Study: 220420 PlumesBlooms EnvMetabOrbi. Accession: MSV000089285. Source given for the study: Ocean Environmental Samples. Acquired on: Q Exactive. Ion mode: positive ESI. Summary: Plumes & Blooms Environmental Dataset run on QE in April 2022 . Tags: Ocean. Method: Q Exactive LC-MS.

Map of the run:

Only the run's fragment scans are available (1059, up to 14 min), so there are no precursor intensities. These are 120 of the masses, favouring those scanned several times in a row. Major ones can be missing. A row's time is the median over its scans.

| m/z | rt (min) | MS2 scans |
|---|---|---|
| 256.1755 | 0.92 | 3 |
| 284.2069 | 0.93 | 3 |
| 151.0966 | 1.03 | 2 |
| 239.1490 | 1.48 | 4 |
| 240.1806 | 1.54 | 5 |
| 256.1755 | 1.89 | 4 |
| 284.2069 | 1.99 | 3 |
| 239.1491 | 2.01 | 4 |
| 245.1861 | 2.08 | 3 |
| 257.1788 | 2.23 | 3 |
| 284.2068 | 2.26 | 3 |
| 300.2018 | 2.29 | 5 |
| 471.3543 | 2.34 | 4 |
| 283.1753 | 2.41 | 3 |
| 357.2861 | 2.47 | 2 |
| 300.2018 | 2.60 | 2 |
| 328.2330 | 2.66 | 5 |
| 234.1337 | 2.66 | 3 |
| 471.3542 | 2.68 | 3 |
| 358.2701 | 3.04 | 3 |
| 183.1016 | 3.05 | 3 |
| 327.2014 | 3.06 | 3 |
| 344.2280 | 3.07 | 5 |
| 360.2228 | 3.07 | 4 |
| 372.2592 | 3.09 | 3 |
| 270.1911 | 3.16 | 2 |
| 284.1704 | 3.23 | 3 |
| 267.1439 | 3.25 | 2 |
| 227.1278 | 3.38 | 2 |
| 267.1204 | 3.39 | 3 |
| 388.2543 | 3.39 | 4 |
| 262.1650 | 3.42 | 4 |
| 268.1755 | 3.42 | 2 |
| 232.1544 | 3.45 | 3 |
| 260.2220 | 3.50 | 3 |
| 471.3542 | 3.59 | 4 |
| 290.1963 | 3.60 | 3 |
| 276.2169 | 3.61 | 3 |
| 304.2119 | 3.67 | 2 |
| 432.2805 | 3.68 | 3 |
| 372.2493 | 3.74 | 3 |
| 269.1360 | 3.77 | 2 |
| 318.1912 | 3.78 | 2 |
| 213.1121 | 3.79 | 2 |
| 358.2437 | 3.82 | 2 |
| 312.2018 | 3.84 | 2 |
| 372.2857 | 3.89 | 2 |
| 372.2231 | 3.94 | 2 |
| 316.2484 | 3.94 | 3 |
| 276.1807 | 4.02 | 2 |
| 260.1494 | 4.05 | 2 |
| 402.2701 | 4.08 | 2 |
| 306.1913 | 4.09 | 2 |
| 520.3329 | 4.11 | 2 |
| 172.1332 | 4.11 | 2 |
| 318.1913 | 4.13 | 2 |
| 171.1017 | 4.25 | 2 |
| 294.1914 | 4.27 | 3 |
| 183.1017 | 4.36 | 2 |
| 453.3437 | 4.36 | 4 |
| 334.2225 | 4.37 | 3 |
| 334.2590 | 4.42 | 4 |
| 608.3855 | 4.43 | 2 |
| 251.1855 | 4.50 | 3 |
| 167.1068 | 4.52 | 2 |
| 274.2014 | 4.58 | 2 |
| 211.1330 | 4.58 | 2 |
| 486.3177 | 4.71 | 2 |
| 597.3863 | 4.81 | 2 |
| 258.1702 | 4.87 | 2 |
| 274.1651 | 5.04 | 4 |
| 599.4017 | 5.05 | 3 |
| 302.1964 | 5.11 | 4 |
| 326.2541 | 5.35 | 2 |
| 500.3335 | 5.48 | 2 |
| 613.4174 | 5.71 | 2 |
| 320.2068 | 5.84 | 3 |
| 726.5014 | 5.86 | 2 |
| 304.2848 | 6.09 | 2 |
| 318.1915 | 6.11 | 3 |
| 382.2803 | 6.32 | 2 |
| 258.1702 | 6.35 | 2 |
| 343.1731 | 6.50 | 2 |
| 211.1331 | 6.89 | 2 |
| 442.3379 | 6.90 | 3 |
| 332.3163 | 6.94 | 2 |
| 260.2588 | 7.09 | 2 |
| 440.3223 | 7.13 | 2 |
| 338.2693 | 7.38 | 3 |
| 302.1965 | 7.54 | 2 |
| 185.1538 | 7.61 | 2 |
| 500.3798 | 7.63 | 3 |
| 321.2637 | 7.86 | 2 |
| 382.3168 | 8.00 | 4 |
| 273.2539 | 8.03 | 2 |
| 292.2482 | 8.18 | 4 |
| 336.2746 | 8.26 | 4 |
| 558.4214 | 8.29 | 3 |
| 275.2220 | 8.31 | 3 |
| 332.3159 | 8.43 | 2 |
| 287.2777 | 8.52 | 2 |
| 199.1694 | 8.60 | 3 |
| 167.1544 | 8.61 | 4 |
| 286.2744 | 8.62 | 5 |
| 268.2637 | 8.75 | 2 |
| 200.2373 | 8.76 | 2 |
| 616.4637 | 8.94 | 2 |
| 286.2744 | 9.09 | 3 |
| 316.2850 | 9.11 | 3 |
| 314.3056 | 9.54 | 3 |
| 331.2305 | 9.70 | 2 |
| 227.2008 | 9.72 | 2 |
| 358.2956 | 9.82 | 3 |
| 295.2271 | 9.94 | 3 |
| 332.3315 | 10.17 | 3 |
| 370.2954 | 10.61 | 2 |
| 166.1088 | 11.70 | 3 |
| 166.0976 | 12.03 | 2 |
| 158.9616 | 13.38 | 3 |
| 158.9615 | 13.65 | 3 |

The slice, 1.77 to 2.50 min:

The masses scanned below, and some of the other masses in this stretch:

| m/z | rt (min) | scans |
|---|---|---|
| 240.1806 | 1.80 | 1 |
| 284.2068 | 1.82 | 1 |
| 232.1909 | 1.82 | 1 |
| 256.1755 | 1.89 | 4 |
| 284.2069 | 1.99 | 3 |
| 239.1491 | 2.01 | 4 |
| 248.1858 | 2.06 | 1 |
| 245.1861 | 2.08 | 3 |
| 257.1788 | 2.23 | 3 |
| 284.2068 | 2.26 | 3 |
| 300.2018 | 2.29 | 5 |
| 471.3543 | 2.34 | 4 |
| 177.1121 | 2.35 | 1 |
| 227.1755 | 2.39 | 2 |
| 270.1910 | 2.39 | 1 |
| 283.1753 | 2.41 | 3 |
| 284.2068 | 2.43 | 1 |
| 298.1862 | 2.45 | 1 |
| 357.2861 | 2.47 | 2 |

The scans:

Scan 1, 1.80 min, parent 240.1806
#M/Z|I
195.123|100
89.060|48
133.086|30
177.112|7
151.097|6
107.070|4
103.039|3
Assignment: Precursor loses C2H7N to 195.123. [M+NH4]+ of C10H22O5, probably 3,6,9,12-Tetraoxatetradecan-1-ol, CCOCCOCCOCCOCCO. Confidence 0.73.
Candidates for C10H22O5 [M+NH4]+, with the chance of each: 3,6,9,12-Tetraoxatetradecan-1-ol, CCOCCOCCOCCOCCO 0.73; not listed 0.27

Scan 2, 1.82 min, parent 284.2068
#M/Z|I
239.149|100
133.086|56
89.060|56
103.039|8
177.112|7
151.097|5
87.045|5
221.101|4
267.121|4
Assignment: Precursor loses C2H7N to 239.149. Tentatively 3,6,9,12,15-Pentaoxaheptadecan-1-ol, CCOCCOCCOCCOCCOCCO (C12H26O6, [M+NH4]+). Confidence 0.54. Likely class: Organooxygen compounds.
Candidates for C12H26O6 [M+NH4]+, with the chance of each: 3,6,9,12,15-Pentaoxaheptadecan-1-ol, CCOCCOCCOCCOCCOCCO 0.54; not listed 0.46

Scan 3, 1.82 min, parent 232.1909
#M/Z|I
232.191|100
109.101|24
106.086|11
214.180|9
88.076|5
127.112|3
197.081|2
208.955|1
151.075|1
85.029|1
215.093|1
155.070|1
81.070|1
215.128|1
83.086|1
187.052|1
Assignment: The ion is C12H26NO3+. Confidence 0.99.

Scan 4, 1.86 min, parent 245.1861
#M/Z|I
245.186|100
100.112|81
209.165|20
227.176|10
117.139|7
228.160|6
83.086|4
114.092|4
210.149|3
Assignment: Likely formula C12H24N2O3 ([M+H]+, ion C12H25N2O3+). Confidence 0.99.
Candidates for C12H24N2O3 [M+H]+, with the chance of each: 6-(6-aminohexylamino)-6-oxohexanoic acid, NCCCCCCNC(=O)CCCCC(=O)O (in silico) 0.22; not listed 0.78

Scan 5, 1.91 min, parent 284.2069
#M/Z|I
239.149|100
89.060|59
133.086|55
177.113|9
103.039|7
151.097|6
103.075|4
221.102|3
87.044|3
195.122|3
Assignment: Precursor loses C2H7N to 239.149. Tentatively 3,6,9,12,15-Pentaoxaheptadecan-1-ol, CCOCCOCCOCCOCCOCCO (C12H26O6, [M+NH4]+). Confidence 0.54. Likely class: Organooxygen compounds.
Candidates for C12H26O6 [M+NH4]+, with the chance of each: 3,6,9,12,15-Pentaoxaheptadecan-1-ol, CCOCCOCCOCCOCCOCCO 0.54; not listed 0.46

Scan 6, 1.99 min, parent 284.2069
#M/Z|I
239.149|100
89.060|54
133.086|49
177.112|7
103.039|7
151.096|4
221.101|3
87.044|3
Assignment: Precursor loses C2H7N to 239.149. Tentatively 3,6,9,12,15-Pentaoxaheptadecan-1-ol, CCOCCOCCOCCOCCOCCO (C12H26O6, [M+NH4]+). Confidence 0.54. Likely class: Organooxygen compounds.
Candidates for C12H26O6 [M+NH4]+, with the chance of each: 3,6,9,12,15-Pentaoxaheptadecan-1-ol, CCOCCOCCOCCOCCOCCO 0.54; not listed 0.46

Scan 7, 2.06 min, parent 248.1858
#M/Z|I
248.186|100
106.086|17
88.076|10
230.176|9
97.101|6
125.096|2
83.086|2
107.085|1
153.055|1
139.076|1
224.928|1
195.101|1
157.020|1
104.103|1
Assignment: Level 3: related to the [M+H]+ ion of a known compound, CCCCCC(O)CC(=O)NC(CCO)C(=O)O, with +H2 -O (-13.9793 Da). 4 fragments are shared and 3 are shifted. Ion C12H26NO4+, neutral C12H25NO4. The link is tentative.

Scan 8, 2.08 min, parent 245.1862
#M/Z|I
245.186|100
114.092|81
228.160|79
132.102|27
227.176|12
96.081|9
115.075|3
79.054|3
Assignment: Precursor loses NH3 to 228.160, H2O to 227.176. [M+H]+ of C12H24N2O3, probably N-(6-aminohexanoyl)-6-aminohexanoic acid, NCCCCCC(=O)NCCCCCC(=O)O. Confidence 0.74. Likely class: Fatty Acyls.
Candidates for C12H24N2O3 [M+H]+, with the chance of each: N-(6-aminohexanoyl)-6-aminohexanoic acid, NCCCCCC(=O)NCCCCCC(=O)O 0.74; not listed 0.26

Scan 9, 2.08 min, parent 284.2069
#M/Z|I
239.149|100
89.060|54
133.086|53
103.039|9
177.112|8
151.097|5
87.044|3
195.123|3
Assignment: Precursor loses C2H7N to 239.149. Tentatively 3,6,9,12,15-Pentaoxaheptadecan-1-ol, CCOCCOCCOCCOCCOCCO (C12H26O6, [M+NH4]+). Confidence 0.54. Likely class: Organooxygen compounds.
Candidates for C12H26O6 [M+NH4]+, with the chance of each: 3,6,9,12,15-Pentaoxaheptadecan-1-ol, CCOCCOCCOCCOCCOCCO 0.54; not listed 0.46

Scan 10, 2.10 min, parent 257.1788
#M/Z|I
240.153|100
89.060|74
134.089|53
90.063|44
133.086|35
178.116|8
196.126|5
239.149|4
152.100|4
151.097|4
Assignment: Precursor loses NH3 to 240.153. The ion is C10H26NO6+. What was isolated is the M+1 isotope of that ion.

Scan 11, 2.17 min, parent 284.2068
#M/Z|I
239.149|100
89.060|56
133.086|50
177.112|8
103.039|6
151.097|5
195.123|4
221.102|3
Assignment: Precursor loses C2H7N to 239.149. Tentatively 3,6,9,12,15-Pentaoxaheptadecan-1-ol, CCOCCOCCOCCOCCOCCO (C12H26O6, [M+NH4]+). Confidence 0.54. Likely class: Organooxygen compounds.
Candidates for C12H26O6 [M+NH4]+, with the chance of each: 3,6,9,12,15-Pentaoxaheptadecan-1-ol, CCOCCOCCOCCOCCOCCO 0.54; not listed 0.46

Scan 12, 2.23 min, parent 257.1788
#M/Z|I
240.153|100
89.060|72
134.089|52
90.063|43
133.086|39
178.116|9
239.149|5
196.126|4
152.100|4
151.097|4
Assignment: Precursor loses NH3 to 240.153. Best ion formula, uncertain: C10H26NO6+. What was isolated is the M+1 isotope of that ion.

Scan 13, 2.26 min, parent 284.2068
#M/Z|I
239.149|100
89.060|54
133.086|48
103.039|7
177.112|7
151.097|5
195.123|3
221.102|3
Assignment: Precursor loses C2H7N to 239.149. Tentatively 3,6,9,12,15-Pentaoxaheptadecan-1-ol, CCOCCOCCOCCOCCOCCO (C12H26O6, [M+NH4]+). Confidence 0.54. Likely class: Organooxygen compounds.
Candidates for C12H26O6 [M+NH4]+, with the chance of each: 3,6,9,12,15-Pentaoxaheptadecan-1-ol, CCOCCOCCOCCOCCOCCO 0.54; not listed 0.46

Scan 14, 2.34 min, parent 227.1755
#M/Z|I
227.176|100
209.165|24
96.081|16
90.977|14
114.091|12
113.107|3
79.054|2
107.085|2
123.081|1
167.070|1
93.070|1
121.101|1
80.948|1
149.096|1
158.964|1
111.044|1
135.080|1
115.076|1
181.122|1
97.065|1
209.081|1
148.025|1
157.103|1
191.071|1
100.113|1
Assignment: Precursor loses H2O to 209.165. Best ion formula, uncertain: C12H23N2O2+. Confidence 0.62.

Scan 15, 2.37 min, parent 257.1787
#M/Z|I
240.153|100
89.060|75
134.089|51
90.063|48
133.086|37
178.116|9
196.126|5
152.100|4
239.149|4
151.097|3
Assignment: Precursor loses NH3 to 240.153. No formula scored well. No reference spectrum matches.

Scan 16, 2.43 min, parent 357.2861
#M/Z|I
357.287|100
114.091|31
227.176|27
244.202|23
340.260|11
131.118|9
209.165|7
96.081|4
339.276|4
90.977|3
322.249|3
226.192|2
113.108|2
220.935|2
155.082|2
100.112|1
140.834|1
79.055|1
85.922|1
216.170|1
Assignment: Likely formula C18H36N4O3 ([M+H]+, ion C18H37N4O3+). Confidence 0.98.
Candidates for C18H36N4O3 [M+H]+, with the chance of each: NCCCCCC(=O)NCCCCCC(=O)NCCCCCC(N)=O (in silico) 0.21; not listed 0.79

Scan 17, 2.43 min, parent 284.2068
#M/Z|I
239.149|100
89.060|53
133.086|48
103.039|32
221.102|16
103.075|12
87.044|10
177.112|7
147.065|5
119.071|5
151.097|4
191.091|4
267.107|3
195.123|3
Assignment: Precursor loses C2H7N to 239.149. Likely formula C12H26O6 ([M+NH4]+, ion C12H30NO6+). Confidence 0.90.

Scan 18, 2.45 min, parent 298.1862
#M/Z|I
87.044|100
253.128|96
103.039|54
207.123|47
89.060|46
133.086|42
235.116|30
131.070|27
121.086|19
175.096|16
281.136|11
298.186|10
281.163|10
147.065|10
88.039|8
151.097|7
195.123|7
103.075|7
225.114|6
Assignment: The ion is C12H28NO7+. Confidence 1.00. Likely class: Carboxylic acids and derivatives.

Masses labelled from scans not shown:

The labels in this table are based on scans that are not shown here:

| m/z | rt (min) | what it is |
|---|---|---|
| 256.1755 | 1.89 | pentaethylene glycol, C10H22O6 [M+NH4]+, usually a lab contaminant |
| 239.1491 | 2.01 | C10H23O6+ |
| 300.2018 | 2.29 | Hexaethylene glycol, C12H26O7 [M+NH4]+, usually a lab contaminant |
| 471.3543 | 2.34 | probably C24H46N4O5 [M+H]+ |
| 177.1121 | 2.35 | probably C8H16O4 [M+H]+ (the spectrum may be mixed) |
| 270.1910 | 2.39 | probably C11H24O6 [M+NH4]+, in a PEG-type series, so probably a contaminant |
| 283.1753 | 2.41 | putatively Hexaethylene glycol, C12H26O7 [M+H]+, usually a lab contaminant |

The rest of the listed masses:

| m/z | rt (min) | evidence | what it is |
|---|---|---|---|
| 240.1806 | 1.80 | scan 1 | likely 3,6,9,12-Tetraoxatetradecan-1-ol, C10H22O5 [M+NH4]+, usually a lab contaminant |
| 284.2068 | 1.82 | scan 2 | tentatively 3,6,9,12,15-Pentaoxaheptadecan-1-ol, C12H26O6 [M+NH4]+, usually a lab contaminant |
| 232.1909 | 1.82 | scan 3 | C12H26NO3+ |
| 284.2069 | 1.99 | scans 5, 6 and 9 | tentatively 3,6,9,12,15-Pentaoxaheptadecan-1-ol, C12H26O6 [M+NH4]+, usually a lab contaminant |
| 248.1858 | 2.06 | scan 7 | probably C12H25NO4 [M+H]+ |
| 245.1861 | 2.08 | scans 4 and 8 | likely N-(6-aminohexanoyl)-6-aminohexanoic acid, C12H24N2O3 [M+H]+, usually a lab contaminant |
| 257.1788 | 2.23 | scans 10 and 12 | perhaps an isotope peak of C10H26NO6+ |
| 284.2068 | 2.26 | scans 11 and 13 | tentatively 3,6,9,12,15-Pentaoxaheptadecan-1-ol, C12H26O6 [M+NH4]+, usually a lab contaminant |
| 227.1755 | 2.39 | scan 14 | tentatively C12H23N2O2+ |
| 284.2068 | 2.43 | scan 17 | probably C12H26O6 [M+NH4]+, in a PEG-type series, so probably a contaminant |
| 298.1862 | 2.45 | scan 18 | C12H28NO7+ |
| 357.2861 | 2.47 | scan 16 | probably C18H36N4O3 [M+H]+ |